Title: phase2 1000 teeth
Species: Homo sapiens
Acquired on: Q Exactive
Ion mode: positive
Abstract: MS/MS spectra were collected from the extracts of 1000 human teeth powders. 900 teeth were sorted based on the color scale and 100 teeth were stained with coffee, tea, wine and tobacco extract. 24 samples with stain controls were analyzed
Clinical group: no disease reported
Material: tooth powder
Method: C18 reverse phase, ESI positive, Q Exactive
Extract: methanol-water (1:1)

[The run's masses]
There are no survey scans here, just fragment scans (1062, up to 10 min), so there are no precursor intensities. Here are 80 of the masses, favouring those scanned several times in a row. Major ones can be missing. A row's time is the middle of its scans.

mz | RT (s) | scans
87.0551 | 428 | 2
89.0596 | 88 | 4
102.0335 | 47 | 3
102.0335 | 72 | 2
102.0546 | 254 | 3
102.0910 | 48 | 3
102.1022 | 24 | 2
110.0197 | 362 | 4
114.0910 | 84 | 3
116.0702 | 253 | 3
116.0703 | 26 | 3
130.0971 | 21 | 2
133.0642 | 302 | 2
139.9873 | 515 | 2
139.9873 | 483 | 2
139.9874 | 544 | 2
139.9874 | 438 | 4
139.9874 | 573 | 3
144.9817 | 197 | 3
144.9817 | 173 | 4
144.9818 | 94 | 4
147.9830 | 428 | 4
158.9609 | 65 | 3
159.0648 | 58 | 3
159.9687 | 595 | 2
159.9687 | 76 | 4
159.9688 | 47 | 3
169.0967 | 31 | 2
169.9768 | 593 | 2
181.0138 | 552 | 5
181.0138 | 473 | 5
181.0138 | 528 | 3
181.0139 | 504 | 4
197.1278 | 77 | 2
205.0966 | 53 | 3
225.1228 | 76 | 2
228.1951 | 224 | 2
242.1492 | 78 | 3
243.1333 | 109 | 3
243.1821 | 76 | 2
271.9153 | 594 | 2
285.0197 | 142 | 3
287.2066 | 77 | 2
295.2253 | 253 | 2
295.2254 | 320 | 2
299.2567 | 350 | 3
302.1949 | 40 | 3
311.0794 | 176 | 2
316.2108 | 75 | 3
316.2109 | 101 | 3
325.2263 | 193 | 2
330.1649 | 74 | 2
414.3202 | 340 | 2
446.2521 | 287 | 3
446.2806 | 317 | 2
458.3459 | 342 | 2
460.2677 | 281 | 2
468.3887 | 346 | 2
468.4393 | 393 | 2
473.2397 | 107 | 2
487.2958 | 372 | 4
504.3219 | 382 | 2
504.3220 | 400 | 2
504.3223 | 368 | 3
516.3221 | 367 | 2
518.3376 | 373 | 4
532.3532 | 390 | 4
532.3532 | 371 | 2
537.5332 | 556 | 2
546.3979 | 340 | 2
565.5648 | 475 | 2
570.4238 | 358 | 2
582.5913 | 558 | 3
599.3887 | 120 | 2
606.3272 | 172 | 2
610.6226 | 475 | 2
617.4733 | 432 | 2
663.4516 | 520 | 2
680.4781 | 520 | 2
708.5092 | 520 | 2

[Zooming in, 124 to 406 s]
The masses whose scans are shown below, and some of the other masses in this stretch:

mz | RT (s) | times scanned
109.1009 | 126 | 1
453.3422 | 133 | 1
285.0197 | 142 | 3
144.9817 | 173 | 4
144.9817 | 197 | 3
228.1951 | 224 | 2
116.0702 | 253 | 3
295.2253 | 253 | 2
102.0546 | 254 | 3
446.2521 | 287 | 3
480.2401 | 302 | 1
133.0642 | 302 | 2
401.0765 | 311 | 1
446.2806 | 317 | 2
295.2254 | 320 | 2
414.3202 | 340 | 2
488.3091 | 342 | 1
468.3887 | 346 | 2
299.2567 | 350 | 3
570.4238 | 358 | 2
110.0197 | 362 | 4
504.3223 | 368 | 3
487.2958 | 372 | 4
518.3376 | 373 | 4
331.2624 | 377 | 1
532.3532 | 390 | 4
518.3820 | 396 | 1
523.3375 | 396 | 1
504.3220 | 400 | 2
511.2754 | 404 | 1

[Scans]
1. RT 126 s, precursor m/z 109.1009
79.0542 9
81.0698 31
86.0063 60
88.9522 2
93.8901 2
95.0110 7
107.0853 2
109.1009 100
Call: Ion formula C8H13+; adduct and structure open. A better scan would help confirm this.

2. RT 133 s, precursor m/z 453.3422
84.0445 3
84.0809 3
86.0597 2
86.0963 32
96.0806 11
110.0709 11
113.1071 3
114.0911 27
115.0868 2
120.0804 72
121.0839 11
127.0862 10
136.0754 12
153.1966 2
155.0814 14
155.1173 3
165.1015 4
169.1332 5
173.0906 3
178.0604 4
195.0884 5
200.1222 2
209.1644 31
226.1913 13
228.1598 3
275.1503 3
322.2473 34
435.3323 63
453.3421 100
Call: Tentative composition C24H45N4O4+. A better scan would help confirm this.
Fragment ions:
m/z 453.3421 C24H45N4O4+ precursor
m/z 435.3323 C24H43N4O3+ (loss of H2O)
m/z 322.2473 C18H32N3O2+
m/z 228.1598 C12H22NO3+
m/z 226.1913 C12H24N3O+
m/z 209.1644 C12H21N2O+
m/z 178.0604 C8H8N3O2+
m/z 169.1332 C9H17N2O+
m/z 165.1015 C9H13N2O+
m/z 155.1173 C8H15N2O+
m/z 155.0814 C7H11N2O2+
m/z 136.0754 C8H10NO+
m/z 127.0862 C6H11N2O+
m/z 120.0804 C8H10N+
m/z 114.0911 C6H12NO+
m/z 113.1071 C6H13N2+
m/z 110.0709 C5H8N3+
m/z 96.0806 C6H10N+
m/z 86.0963 C5H12N+
m/z 84.0809 C5H10N+
m/z 84.0445 C4H6NO+

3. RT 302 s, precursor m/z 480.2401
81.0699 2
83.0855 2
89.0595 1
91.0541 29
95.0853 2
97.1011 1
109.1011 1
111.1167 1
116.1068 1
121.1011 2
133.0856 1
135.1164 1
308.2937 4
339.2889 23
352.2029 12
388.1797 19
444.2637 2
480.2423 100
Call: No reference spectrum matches. Formula: undetermined. Small ions: 121.1011 C9H13+, 95.0853 C7H11+, 91.0541 C7H7+, 89.0595 C4H9O2+, 83.0855 C6H11+, 81.0699 C6H9+. Commonly read as 91.0541 (benzyl or tropylium), though other structures fit.

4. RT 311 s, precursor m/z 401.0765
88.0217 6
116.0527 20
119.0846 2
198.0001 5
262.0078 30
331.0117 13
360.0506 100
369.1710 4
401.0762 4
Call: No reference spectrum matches. Tentative formulas, best first: C17H18N2NaO6S+ 0.35.

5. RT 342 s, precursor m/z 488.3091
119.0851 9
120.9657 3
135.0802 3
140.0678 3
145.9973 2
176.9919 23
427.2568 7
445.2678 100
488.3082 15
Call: Probably LPE O-18:1, C23H48NO6P, as [M+Na]+.
Fragment ions:
m/z 488.3082 C23H48NNaO6P+ precursor
m/z 445.2678 C21H43NaO6P+ (loss of C2H5N)
m/z 427.2568 C21H41NaO5P+ (loss of C2H7NO)
m/z 176.9919 C3H7NaO5P+
m/z 119.0851 C9H11+

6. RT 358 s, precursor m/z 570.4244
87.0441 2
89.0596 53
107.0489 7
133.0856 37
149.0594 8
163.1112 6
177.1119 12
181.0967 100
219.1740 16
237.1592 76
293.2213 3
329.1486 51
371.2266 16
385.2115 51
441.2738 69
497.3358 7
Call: C34H52N2O4, [M+NH4]+: Antioxidant 1024 or an isomer (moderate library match). CC(C)(C)c1cc(CCC(=O)NNC(=O)CCc2cc(C(C)(C)C)c(O)c(C(C)(C)C)c2)cc(C(C)(C)C)c1O.
Fragment ions:
m/z 497.3358 C30H45N2O4+ (loss of C4H11N)
m/z 441.2738 C26H37N2O4+
m/z 385.2115 C22H29N2O4+
m/z 329.1486 C18H21N2O4+
m/z 237.1592 C13H21N2O2+
m/z 219.1740 C15H23O+
m/z 181.0967 C9H13N2O2+
m/z 163.1112 C11H15O+
m/z 149.0594 C9H9O2+
m/z 107.0489 C7H7O+

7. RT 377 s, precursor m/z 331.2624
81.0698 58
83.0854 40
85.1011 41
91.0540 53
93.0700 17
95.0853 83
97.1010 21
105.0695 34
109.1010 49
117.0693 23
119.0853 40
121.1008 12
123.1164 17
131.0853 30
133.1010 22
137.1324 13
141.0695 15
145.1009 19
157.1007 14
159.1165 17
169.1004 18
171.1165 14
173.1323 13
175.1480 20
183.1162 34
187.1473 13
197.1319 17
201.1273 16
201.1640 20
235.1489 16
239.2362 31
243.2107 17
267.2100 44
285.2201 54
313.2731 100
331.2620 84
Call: Tentative composition C22H35O2+.
Fragment ions:
m/z 331.2620 C22H35O2+ precursor
m/z 285.2201 C20H29O+ (loss of C2H6O)
m/z 267.2100 C20H27+
m/z 243.2107 C18H27+ (loss of C4H8O2)
m/z 239.2362 C16H31O+ (loss of C6H4O)
m/z 201.1640 C15H21+
m/z 201.1273 C14H17O+
m/z 187.1473 C14H19+
m/z 175.1480 C13H19+
m/z 173.1323 C13H17+
m/z 171.1165 C13H15+
m/z 169.1004 C13H13+
m/z 159.1165 C12H15+
m/z 157.1007 C12H13+
m/z 145.1009 C11H13+
m/z 141.0695 C11H9+
m/z 137.1324 C10H17+
m/z 133.1010 C10H13+
m/z 131.0853 C10H11+
m/z 123.1164 C9H15+
m/z 121.1008 C9H13+
m/z 119.0853 C9H11+
m/z 117.0693 C9H9+
m/z 109.1010 C8H13+
m/z 105.0695 C8H9+
m/z 97.1010 C7H13+
m/z 95.0853 C7H11+
m/z 93.0700 C7H9+
m/z 91.0540 C7H7+
m/z 85.1011 C6H13+
m/z 83.0854 C6H11+
m/z 81.0698 C6H9+

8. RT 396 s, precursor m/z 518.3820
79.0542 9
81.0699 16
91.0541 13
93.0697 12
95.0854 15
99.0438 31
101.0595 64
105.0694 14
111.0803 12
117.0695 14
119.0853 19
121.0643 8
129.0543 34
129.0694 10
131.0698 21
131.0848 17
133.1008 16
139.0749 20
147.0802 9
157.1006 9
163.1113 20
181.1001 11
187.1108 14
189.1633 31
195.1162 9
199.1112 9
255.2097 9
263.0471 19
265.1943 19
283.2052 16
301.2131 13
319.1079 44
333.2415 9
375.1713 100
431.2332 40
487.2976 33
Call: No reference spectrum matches. Formula: undetermined. Small ions: 163.1113 C11H15O+, 157.1006 C12H13+, 133.1008 C10H13+, 131.0848 C10H11+, 131.0698 C6H11O3+, 129.0694 C10H9+, 129.0543 C6H9O3+, 121.0643 C8H9O+, 119.0853 C9H11+, 117.0695 C9H9+, 111.0803 C7H11O+, 105.0694 C8H9+, 101.0595 C5H9O2+, 99.0438 C5H7O2+, 95.0854 C7H11+, 93.0697 C7H9+, 91.0541 C7H7+, 81.0699 C6H9+, 79.0542 C6H7+.

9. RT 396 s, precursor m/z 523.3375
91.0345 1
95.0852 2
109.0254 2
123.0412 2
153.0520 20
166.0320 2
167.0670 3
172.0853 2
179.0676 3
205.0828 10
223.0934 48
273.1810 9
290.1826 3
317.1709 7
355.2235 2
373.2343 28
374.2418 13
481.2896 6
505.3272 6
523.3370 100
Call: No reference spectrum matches. Tentative formulas, best first: C31H48NaO5+ 0.33. Precursor loses H2O to 505.3272.

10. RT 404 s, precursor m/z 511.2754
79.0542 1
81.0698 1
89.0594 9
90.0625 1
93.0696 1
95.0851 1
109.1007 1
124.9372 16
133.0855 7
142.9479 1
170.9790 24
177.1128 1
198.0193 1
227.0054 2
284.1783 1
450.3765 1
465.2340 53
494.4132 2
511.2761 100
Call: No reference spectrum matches. Formula: undetermined. Precursor loses C2H6O to 465.2340. Small ions: 133.0855 C6H13O3+, 89.0594 C4H9O2+. Commonly read as 89.0594 (polyethylene glycol unit), though other structures fit.

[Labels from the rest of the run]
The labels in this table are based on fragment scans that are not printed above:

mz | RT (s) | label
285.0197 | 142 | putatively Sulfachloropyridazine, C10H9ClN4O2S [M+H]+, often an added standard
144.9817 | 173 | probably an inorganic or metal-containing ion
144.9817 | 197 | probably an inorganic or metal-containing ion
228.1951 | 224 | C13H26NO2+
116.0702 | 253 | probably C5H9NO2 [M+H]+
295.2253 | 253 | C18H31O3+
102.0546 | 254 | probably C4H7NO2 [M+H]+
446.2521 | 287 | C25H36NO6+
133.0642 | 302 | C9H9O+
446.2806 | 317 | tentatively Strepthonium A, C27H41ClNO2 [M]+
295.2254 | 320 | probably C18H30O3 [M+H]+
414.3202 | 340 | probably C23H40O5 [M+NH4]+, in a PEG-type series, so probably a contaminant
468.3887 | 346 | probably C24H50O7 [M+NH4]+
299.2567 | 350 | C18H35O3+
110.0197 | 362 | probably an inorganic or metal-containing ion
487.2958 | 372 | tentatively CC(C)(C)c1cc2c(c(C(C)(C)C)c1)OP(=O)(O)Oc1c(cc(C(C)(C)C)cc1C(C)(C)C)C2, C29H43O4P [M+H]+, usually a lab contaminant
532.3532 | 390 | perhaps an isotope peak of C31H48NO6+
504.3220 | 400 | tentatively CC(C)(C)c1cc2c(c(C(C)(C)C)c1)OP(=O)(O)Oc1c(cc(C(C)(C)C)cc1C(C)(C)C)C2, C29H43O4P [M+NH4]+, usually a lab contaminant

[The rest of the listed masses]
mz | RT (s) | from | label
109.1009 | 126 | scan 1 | probably C8H13+
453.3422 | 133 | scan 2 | tentatively C24H45N4O4+
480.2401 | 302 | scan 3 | not assigned
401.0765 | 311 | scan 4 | not assigned
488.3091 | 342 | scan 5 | likely LPE O-18:1, C23H48NO6P [M+Na]+
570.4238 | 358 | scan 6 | tentatively Antioxidant 1024 or an isomer, C34H52N2O4 [M+NH4]+, usually a lab contaminant
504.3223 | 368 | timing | probably [M+NH4]+ of the molecule that gives 487.2958 (C29H43O4P), usually a lab contaminant
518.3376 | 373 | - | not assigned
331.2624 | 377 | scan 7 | tentatively C22H35O2+
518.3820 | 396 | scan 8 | not assigned
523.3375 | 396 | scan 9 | not assigned
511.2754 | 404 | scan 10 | not assigned

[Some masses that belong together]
- At 372 s, 2 masses probably come from one molecule, tentatively CC(C)(C)c1cc2c(c(C(C)(C)C)c1)OP(=O)(O)Oc1c(cc(C(C)(C)C)cc1C(C)(C)C)C2 (C29H43O4P), usually a lab contaminant: 487.2958 [M+H]+ and 504.3223 [M+NH4]+.